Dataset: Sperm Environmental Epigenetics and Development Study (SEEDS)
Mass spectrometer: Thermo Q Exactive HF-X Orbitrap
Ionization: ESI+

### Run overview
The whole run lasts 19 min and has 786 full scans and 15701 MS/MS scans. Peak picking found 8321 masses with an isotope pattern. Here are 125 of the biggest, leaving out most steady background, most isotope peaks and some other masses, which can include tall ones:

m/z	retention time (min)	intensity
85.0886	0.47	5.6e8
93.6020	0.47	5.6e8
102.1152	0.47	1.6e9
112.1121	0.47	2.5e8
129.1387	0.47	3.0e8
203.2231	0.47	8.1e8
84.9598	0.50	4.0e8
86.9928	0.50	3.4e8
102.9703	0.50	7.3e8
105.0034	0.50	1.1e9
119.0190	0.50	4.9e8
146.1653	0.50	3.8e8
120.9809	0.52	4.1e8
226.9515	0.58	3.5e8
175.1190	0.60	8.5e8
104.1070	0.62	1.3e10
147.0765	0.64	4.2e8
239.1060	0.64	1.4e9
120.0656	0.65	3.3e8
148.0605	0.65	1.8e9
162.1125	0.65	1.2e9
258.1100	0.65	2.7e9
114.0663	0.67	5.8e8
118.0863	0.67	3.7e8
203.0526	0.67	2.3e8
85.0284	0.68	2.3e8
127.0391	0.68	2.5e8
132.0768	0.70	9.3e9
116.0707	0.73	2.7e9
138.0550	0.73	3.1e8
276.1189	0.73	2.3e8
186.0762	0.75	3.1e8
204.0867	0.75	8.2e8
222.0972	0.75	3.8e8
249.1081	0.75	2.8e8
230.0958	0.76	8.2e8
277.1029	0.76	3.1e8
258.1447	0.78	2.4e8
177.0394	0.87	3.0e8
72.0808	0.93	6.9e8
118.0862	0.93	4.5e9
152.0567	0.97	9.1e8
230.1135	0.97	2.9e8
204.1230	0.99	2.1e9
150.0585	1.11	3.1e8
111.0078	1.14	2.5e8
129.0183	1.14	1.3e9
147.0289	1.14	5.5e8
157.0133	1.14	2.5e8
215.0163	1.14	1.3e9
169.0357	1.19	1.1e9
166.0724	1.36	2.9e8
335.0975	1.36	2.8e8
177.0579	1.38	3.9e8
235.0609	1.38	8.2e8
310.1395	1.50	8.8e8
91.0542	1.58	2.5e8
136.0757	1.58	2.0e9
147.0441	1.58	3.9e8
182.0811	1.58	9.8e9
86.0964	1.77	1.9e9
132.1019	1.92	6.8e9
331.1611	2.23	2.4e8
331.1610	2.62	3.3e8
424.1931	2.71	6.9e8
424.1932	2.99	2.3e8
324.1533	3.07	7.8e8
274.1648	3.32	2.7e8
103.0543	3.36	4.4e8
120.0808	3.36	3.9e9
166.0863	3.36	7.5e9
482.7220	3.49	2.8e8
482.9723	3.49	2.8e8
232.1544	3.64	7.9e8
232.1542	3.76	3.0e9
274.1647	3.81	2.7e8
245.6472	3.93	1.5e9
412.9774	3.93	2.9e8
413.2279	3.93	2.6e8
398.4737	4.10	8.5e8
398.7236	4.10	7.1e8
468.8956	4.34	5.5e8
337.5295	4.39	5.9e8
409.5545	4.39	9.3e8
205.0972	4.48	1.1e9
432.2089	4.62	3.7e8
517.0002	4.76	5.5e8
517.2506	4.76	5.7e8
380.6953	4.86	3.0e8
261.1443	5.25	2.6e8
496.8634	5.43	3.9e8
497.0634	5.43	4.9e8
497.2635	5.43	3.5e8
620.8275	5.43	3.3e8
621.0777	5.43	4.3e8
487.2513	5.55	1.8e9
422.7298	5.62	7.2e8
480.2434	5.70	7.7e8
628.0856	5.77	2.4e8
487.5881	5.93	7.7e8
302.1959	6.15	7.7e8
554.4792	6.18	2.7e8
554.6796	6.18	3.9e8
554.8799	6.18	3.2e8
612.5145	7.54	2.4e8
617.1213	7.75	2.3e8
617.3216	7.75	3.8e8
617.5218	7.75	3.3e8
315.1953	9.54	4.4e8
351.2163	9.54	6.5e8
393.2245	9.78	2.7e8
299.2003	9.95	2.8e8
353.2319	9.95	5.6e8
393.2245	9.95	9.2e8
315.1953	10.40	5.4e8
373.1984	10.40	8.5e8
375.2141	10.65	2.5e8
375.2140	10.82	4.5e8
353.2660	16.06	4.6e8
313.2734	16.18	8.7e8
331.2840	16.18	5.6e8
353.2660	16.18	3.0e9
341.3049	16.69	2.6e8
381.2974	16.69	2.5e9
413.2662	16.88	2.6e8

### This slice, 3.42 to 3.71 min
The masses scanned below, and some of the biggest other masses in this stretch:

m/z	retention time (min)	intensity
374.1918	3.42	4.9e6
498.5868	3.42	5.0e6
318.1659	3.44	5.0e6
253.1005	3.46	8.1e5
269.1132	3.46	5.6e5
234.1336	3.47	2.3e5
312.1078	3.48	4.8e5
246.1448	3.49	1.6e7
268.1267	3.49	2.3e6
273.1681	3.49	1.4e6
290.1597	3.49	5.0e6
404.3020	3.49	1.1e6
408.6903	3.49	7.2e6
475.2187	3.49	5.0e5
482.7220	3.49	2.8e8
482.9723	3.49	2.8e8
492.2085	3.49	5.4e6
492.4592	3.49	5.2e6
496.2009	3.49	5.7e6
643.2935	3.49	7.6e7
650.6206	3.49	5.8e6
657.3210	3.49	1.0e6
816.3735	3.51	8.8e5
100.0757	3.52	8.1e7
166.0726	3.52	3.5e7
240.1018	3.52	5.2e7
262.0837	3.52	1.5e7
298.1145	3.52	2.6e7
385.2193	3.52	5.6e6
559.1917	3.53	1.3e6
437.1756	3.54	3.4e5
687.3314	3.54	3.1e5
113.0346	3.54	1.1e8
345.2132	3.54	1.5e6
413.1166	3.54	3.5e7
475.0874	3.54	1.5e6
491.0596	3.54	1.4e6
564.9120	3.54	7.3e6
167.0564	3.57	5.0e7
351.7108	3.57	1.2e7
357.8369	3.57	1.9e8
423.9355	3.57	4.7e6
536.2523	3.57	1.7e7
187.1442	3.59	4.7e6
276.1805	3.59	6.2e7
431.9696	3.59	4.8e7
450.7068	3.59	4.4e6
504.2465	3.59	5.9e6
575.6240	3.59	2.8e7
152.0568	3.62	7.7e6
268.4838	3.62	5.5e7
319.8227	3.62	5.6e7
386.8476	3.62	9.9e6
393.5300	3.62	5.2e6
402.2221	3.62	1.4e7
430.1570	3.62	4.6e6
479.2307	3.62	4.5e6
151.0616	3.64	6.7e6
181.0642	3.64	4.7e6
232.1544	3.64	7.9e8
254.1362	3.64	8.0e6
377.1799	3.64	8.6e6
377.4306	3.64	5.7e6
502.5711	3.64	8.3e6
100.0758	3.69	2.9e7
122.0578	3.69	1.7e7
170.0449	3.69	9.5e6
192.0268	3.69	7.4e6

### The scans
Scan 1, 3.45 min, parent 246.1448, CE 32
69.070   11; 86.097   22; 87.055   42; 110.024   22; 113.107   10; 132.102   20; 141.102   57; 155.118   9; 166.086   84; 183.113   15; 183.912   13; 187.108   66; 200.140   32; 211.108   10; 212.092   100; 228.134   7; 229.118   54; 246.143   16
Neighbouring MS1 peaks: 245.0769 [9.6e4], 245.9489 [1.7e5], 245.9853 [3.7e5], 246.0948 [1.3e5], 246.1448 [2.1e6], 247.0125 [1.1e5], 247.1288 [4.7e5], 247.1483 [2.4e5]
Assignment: C10H20N3O4+; most likely C10H19N3O4 as [M+H]+. No structure assigned. Likely class: Carboxylic acids and derivatives.
Assigned peaks: 69.070 C5H9+; 86.097 C5H12N+; 87.055 C3H7N2O+; 110.024 C5H4NO2+; 113.107 C6H13N2+; 132.102 C6H14NO2+; 141.102 C7H13N2O+; 155.118 C8H15N2O+ (C2H5NO3 lost); 166.086 C9H12NO2+; 183.113 C9H15N2O2+ (CH5NO2 lost); 187.108 C8H15N2O3+ (C2H5NO lost); 200.140 C9H18N3O2+ (CH2O2 lost); 211.108 C10H15N2O3+ (H2O + NH3 lost); 228.134 C10H18N3O3+ (H2O lost); 229.118 C10H17N2O4+ (NH3 lost); 246.143 C10H20N3O4+ (precursor)
Possible structures for C10H19N3O4 [M+H]+ (probability): Asparaginyl-Isoleucine, CCC(C)C(NC(=O)C(N)CC(N)=O)C(=O)O: 18%; Asn-Leu, CC(C)CC(NC(=O)C(N)CC(N)=O)C(=O)O: 4%; not listed: 78%

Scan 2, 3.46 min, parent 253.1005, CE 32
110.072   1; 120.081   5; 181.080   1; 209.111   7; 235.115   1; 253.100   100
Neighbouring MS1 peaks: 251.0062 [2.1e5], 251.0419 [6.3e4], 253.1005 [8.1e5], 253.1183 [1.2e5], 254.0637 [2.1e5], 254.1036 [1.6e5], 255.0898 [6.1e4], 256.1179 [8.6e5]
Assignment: Tentative composition C12H17N2O2S+.
Assigned peaks: 120.081 C8H10N+; 181.080 C9H13N2S+ (C3H4O2 lost); 209.111 C11H17N2S+ (CO2 lost); 253.100 C12H17N2O2S+ (precursor)
Possible structures for C12H16N2O2S [M+H]+ (probability): CN(C)c1ccc(C2NC(C(=O)O)CS2)cc1: 13%; not listed: 87%

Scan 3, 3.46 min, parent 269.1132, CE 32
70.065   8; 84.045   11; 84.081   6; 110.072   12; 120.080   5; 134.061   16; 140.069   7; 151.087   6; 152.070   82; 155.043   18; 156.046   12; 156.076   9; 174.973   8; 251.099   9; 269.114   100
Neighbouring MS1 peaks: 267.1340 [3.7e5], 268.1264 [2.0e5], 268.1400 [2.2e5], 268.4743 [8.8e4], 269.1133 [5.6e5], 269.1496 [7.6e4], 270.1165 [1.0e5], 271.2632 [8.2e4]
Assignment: Tentative composition C12H17N2O5+. Another ion of the same compound would help confirm this.
Assigned peaks: 70.065 C4H8N+; 84.045 C4H6NO+; 84.081 C5H10N+; 120.080 C8H10N+; 134.061 C8H8NO+; 151.087 C8H11N2O+; 152.070 C8H10NO2+; 269.114 C12H17N2O5+ (precursor)

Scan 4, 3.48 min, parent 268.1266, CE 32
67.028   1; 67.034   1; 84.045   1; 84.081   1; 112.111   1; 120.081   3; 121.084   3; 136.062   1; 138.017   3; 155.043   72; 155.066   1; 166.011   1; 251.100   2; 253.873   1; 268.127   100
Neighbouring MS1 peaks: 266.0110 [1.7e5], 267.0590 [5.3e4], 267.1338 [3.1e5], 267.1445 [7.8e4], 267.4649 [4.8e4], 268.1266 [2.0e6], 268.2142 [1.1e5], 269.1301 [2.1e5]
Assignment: Appears at about the same time as scan 1, and together they fit one molecule, C10H19N3O4, as [M+H]+ there and [M+Na]+ here. The ion is then C10H19N3NaO4+.
Assigned peaks: 138.017 C4H5NNaO3+; 155.043 C4H8N2NaO3+; 268.127 C10H19N3NaO4+ (precursor)

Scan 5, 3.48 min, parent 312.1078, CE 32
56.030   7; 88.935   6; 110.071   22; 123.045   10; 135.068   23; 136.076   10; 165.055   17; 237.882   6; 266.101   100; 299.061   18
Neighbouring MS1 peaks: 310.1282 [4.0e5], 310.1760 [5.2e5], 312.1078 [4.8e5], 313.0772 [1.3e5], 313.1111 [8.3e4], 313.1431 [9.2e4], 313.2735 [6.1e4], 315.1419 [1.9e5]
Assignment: Losses from the precursor: C6H8O6 to 136.076. Low-mass fragments fit 136.076 C8H10NO+, 123.045 C7H7O2+, 110.071 C5H8N3+.

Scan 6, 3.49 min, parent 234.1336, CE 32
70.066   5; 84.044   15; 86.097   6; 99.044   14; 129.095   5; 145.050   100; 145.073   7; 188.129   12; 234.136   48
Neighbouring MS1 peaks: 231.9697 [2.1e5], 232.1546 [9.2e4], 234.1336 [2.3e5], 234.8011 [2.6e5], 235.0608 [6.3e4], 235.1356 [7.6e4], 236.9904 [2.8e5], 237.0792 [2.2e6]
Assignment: Low-mass fragments fit 145.050 C6H9O4+, 99.044 C5H7O2+, 84.044 C4H6NO+. The spectrum may be mixed.

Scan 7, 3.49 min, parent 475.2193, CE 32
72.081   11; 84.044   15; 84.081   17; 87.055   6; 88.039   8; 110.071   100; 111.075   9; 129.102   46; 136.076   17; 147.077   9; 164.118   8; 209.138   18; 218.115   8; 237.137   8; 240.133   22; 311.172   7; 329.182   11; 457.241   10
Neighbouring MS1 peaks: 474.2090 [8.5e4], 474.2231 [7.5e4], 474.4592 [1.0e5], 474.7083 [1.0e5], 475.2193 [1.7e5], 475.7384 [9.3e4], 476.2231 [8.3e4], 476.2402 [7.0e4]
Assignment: Low-mass fragments fit 164.118 C9H14N3+, 147.077 C5H11N2O3+, 136.076 C8H10NO+, 129.102 C6H13N2O+, 110.071 C5H8N3+, 88.039 C3H6NO2+, 87.055 C3H7N2O+, 84.081 C5H10N+, 84.044 C4H6NO+, 72.081 C4H10N+. The spectrum may be mixed.

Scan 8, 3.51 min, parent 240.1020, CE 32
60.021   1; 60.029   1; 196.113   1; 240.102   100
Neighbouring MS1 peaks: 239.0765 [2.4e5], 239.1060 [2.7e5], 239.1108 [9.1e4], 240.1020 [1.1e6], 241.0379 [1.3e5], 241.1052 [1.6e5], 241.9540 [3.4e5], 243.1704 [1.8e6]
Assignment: Tentative composition C15H14NO2+.
Assigned peaks: 196.113 C14H14N+ (CO2 lost); 240.102 C15H14NO2+ (precursor)

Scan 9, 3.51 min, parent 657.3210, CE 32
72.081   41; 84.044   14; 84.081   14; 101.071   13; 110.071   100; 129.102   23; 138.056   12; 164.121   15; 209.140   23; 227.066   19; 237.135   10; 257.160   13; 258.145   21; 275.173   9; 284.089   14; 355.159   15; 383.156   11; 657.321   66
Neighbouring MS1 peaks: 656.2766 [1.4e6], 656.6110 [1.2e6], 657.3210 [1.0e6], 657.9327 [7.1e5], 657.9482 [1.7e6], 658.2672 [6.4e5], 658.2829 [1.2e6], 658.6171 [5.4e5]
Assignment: Tentative composition C27H45N8O11+. The call may need more than this one scan. The spectrum may be mixed.
Assigned peaks: 72.081 C4H10N+; 84.044 C4H6NO+; 84.081 C5H10N+; 101.071 C4H9N2O+; 110.071 C5H8N3+; 129.102 C6H13N2O+; 138.056 C7H8NO2+; 209.140 C10H17N4O+; 227.066 C9H11N2O5+; 237.135 C11H17N4O2+; 257.160 C11H21N4O3+; 275.173 C12H19N8+; 284.089 C12H10N7O2+; 355.159 C14H27O10+; 657.321 C27H45N8O11+ (precursor)

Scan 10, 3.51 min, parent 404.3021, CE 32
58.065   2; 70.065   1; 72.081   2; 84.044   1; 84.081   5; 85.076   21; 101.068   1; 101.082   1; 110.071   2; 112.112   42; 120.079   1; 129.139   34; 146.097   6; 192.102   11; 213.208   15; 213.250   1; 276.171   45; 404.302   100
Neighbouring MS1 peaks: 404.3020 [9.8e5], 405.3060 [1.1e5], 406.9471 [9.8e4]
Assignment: Tentative formulas, best first: C22H38N5O2+, score 0.85. The first would be C22H37N5O2 as [M+H]+. If C22H38N5O2+: fragments: 276.171 C15H22N3O2+, 213.208 C11H25N4+, 192.102 C11H14NO2+, 146.097 C10H12N+, 129.139 C7H17N2+, 112.112 C7H14N+, 110.071 C5H8N3+, 85.076 C4H9N2+, 84.081 C5H10N+, 72.081 C4H10N+.

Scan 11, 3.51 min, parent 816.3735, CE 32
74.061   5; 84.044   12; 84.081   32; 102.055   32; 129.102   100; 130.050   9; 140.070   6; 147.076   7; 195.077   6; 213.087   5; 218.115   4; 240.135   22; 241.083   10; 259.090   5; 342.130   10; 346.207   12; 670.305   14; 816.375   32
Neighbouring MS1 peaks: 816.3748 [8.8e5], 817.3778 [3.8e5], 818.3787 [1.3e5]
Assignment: Tentative composition C33H54N9O15+.
Assigned peaks: 74.061 C3H8NO+; 84.044 C4H6NO+; 84.081 C5H10N+; 102.055 C4H8NO2+; 129.102 C6H13N2O+; 130.050 C5H8NO3+; 140.070 C7H10NO2+; 147.076 C5H11N2O3+; 195.077 C9H11N2O3+; 213.087 C9H13N2O4+; 218.115 C9H12N7+; 240.135 C11H18N3O3+; 346.207 C12H26N8O4+•; 816.375 C33H54N9O15+ (precursor)

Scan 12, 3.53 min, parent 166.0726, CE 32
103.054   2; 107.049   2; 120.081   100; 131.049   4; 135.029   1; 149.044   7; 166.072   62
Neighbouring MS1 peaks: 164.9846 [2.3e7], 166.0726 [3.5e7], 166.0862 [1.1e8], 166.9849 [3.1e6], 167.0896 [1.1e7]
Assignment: Tentative composition C6H8N5O+. Much of the strong signal is not assigned to this ion. The spectrum may be mixed.

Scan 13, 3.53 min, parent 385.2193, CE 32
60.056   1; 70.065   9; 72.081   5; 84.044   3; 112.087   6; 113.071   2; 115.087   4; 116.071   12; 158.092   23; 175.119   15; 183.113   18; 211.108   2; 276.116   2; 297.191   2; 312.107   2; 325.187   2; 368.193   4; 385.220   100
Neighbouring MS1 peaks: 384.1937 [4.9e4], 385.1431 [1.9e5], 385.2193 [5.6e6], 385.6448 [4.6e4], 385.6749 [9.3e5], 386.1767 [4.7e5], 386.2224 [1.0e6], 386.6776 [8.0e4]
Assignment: Level 3: related to the [M+H]+ ion of Pyroglutamylisoleucylarginine, CCC(C)C(NC(=O)C1CCC(=O)N1)C(=O)NC(CCCN=C(N)N)C(=O)O, with -CH2 (-14.0157 Da). 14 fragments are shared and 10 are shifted. Ion C16H29N6O5+, neutral C16H28N6O5. Reads as one CH2 fewer (demethylated form or lower homolog). The link is tentative.
Assigned peaks: 70.065 C4H8N+; 72.081 C4H10N+; 84.044 C4H6NO+; 112.087 C5H10N3+; 113.071 C5H9N2O+; 115.087 C5H11N2O+; 116.071 C5H10NO2+; 158.092 C6H12N3O2+; 175.119 C6H15N4O2+; 183.113 C9H15N2O2+; 211.108 C10H15N2O3+; 297.191 C14H25N4O3+ (C2H4N2O2 lost); 325.187 C15H25N4O4+ (CH4N2O lost); 368.193 C16H26N5O5+ (NH3 lost); 385.220 C16H29N6O5+ (precursor)

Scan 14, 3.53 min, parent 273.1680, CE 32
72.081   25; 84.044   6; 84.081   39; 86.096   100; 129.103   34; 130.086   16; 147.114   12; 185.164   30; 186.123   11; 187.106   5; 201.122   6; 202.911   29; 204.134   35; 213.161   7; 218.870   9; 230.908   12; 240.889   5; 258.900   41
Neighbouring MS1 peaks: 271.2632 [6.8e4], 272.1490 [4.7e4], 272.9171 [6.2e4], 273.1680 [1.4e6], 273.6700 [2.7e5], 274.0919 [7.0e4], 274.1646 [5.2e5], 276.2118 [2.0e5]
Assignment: Low-mass fragments fit 86.096 C5H12N+, 84.081 C5H10N+, 72.081 C4H10N+.

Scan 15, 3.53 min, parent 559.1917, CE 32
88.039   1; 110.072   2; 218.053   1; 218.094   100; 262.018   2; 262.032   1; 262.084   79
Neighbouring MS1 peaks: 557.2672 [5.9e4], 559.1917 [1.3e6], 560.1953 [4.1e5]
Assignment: Tentative formulas, best first: C27H31N2O11+, score 0.13.

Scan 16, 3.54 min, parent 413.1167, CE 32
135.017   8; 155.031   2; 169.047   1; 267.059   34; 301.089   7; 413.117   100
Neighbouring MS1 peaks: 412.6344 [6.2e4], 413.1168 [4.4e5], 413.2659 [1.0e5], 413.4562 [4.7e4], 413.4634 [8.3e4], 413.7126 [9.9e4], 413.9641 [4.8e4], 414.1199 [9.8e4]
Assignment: C15H22N2NaO10+; most likely C15H22N2O10 as [M+Na]+. No structure assigned. Likely class: Pyrimidine nucleosides.
Assigned peaks: 135.017 C4H4N2NaO2+; 155.031 C5H8NaO4+; 267.059 C9H12N2NaO6+; 413.117 C15H22N2NaO10+ (precursor)

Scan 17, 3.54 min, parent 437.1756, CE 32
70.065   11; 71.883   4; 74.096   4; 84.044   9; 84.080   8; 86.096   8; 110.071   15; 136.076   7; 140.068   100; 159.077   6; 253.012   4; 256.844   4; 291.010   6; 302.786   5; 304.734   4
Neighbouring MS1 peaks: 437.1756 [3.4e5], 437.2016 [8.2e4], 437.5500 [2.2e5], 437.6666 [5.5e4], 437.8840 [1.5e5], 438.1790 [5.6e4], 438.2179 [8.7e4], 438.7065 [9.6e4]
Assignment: Low-mass fragments fit 159.077 C6H11N2O3+, 136.076 C8H10NO+, 110.071 C5H8N3+, 86.096 C5H12N+, 84.080 C5H10N+, 84.044 C4H6NO+, 70.065 C4H8N+. The spectrum may be mixed.

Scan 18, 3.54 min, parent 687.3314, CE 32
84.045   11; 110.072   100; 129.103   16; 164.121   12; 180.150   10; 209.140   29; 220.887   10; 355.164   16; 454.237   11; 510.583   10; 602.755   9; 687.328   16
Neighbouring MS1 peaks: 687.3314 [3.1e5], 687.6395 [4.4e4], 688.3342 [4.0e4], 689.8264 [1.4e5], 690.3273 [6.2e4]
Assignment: C28H47N8O12+; most likely C28H46N8O12 as [M+H]+. No structure assigned. This scan alone may not settle the call.
Assigned peaks: 84.045 C4H6NO+; 110.072 C5H8N3+; 129.103 C6H13N2O+; 164.121 C11H16O+•; 180.150 C10H18N3+; 209.140 C10H17N4O+; 687.328 C28H47N8O12+ (precursor)
Possible structures for C28H46N8O12 [M+H]+ (probability): CC(C)C(NC(=O)C(CC(=O)O)NC(=O)C(CCCCN)NC(=O)C1CCC(=O)N1)C(=O)NC(CO)C(=O)NC(CCC(N)=O)C(=O)O (in silico): 15%; not listed: 85%

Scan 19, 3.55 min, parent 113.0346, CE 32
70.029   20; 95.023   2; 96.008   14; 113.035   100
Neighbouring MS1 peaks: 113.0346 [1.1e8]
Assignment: Likely Uracil, O=c1cc[nH]c(=O)[nH]1 or a close isomer (C4H4N2O2, [M+H]+). Likely class: Diazines.
Assigned peaks: 70.029 C3H4NO+ (HNCO lost); 95.023 C4H3N2O+ (H2O lost); 96.008 C4H2NO2+ (NH3 lost); 113.035 C4H5N2O2+ (precursor)
Possible structures for C4H4N2O2 [M+H]+ (probability): Uracil, O=c1cc[nH]c(=O)[nH]1: 40%; not listed: 60%

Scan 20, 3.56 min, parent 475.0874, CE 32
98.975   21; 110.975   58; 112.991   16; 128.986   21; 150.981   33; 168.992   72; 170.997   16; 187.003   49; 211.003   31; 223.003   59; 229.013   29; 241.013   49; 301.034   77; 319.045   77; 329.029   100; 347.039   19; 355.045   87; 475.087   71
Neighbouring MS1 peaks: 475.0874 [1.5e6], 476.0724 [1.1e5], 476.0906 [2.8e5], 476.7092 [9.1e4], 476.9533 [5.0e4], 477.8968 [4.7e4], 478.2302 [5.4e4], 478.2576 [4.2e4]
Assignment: Losses from the precursor: C6H10O4 to 329.029, C12H20O10 to 150.981.

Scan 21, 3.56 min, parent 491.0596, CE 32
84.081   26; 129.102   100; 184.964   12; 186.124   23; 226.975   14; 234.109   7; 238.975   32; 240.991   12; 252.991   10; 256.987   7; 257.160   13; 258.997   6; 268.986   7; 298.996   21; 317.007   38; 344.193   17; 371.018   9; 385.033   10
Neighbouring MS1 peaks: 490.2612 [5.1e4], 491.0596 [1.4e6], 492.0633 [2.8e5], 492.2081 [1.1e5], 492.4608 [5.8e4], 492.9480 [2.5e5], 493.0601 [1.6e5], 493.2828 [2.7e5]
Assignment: Low-mass fragments fit 129.102 C6H13N2O+, 84.081 C5H10N+.

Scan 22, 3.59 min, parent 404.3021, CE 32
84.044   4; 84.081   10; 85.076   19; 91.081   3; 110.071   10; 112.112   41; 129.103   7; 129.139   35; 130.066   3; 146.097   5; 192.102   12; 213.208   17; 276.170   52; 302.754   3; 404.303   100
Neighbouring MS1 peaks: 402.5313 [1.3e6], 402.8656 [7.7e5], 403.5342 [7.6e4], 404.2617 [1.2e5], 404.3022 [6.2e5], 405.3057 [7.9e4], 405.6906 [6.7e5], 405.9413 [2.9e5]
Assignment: Tentative formulas, best first: C22H38N5O2+, score 0.80. The first would be C22H37N5O2 as [M+H]+. If C22H38N5O2+: fragments: 276.170 C15H22N3O2+, 213.208 C11H25N4+, 192.102 C11H14NO2+, 146.097 C10H12N+, 129.139 C7H17N2+, 129.103 C6H13N2O+, 112.112 C7H14N+, 110.071 C5H8N3+, 85.076 C4H9N2+, 84.081 C5H10N+, 84.044 C4H6NO+.

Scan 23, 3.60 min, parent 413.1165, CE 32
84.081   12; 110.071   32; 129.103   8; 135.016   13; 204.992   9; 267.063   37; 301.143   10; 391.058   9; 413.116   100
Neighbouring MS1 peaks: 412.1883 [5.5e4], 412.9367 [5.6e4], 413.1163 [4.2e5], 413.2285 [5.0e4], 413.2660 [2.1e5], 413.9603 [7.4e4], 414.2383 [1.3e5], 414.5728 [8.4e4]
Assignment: C15H22N2NaO10+; most likely C15H22N2O10 as [M+Na]+. No structure assigned. This scan alone may not settle the call.
Assigned peaks: 84.081 C5H10N+; 135.016 C4H4N2NaO2+; 413.116 C15H22N2NaO10+ (precursor)

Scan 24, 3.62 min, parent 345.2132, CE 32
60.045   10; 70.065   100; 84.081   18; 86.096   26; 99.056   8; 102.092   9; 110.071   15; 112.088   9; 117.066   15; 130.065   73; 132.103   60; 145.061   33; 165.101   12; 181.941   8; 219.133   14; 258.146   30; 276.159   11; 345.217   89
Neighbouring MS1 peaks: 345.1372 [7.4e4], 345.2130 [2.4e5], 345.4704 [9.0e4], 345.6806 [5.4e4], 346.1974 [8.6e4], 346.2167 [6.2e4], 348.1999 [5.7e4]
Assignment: Low-mass fragments fit 145.061 C5H9N2O3+, 130.065 C9H8N+, 117.066 C4H9N2O2+, 110.071 C5H8N3+, 102.092 C5H12NO+, 99.056 C4H7N2O+, 86.096 C5H12N+, 84.081 C5H10N+, 70.065 C4H8N+, 60.045 C2H6NO+.

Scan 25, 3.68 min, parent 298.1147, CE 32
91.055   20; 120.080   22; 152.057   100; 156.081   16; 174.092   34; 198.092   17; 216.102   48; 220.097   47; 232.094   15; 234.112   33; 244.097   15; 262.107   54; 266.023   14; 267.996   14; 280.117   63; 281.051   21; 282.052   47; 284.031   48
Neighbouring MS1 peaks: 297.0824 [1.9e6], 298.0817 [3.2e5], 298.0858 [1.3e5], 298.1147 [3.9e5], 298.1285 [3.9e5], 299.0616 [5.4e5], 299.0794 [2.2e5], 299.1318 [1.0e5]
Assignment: Ion formula C11H16N5O5+; adduct and structure open. This scan alone may not settle the call. Much of the strong signal is not assigned to this ion. The spectrum may be mixed.

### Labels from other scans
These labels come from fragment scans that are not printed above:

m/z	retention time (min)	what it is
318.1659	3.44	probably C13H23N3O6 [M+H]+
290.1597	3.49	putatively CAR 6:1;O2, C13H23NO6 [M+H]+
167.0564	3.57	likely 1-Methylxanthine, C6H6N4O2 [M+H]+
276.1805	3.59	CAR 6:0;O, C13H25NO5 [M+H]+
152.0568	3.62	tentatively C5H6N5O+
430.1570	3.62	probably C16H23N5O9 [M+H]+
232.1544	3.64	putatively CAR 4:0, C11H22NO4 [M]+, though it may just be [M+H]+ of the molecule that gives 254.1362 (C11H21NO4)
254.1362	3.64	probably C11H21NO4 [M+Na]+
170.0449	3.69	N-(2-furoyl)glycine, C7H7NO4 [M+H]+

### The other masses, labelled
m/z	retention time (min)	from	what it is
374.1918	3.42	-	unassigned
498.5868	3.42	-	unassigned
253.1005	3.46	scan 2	tentatively C12H17N2O2S+
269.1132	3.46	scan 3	tentatively C12H17N2O5+
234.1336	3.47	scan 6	unassigned
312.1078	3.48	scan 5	unassigned
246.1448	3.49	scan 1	probably C10H19N3O4 [M+H]+
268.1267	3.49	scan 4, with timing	probably [M+Na]+ of the molecule that gives 246.1448 (C10H19N3O4)
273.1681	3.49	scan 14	unassigned
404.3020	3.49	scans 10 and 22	unassigned
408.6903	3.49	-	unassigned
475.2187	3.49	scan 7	unassigned
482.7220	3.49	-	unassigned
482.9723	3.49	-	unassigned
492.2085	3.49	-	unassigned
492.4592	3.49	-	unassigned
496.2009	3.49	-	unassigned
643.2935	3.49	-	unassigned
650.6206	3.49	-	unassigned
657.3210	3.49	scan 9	tentatively C27H45N8O11+ (the spectrum may be mixed)
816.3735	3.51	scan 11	tentatively C33H54N9O15+
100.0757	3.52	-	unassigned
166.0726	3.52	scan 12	tentatively C6H8N5O+ (the spectrum may be mixed)
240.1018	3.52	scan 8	tentatively C15H14NO2+
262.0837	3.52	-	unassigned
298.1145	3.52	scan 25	probably C11H16N5O5+ (the spectrum may be mixed)
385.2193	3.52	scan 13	probably C16H28N6O5 [M+H]+
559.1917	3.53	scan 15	unassigned
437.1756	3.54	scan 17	unassigned
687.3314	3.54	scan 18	probably C28H46N8O12 [M+H]+
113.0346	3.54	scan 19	likely Uracil or an isomer, C4H4N2O2 [M+H]+
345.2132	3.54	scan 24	unassigned
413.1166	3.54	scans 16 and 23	probably C15H22N2O10 [M+Na]+
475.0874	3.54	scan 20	unassigned
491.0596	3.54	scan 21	unassigned
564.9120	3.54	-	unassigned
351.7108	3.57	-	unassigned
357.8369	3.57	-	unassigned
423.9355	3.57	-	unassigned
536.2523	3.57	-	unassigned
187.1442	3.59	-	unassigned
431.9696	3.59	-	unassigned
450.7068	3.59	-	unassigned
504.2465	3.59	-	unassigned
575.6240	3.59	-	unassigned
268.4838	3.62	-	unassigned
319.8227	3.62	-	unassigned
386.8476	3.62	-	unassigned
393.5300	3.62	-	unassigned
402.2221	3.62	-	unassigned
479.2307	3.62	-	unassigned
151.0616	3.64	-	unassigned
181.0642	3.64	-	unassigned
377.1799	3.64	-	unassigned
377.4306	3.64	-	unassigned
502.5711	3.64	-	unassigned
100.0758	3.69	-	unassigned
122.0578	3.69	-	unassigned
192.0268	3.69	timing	probably [M+Na]+ of the molecule that gives 170.0449 (N-(2-furoyl)glycine)

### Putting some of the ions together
- At 3.49 min, 2 masses probably come from one molecule, C10H19N3O4: 246.1448 [M+H]+ and 268.1267 [M+Na]+.
- At 3.69 min, 2 masses probably come from one molecule, N-(2-furoyl)glycine (C7H7NO4): 170.0449 [M+H]+ and 192.0268 [M+Na]+.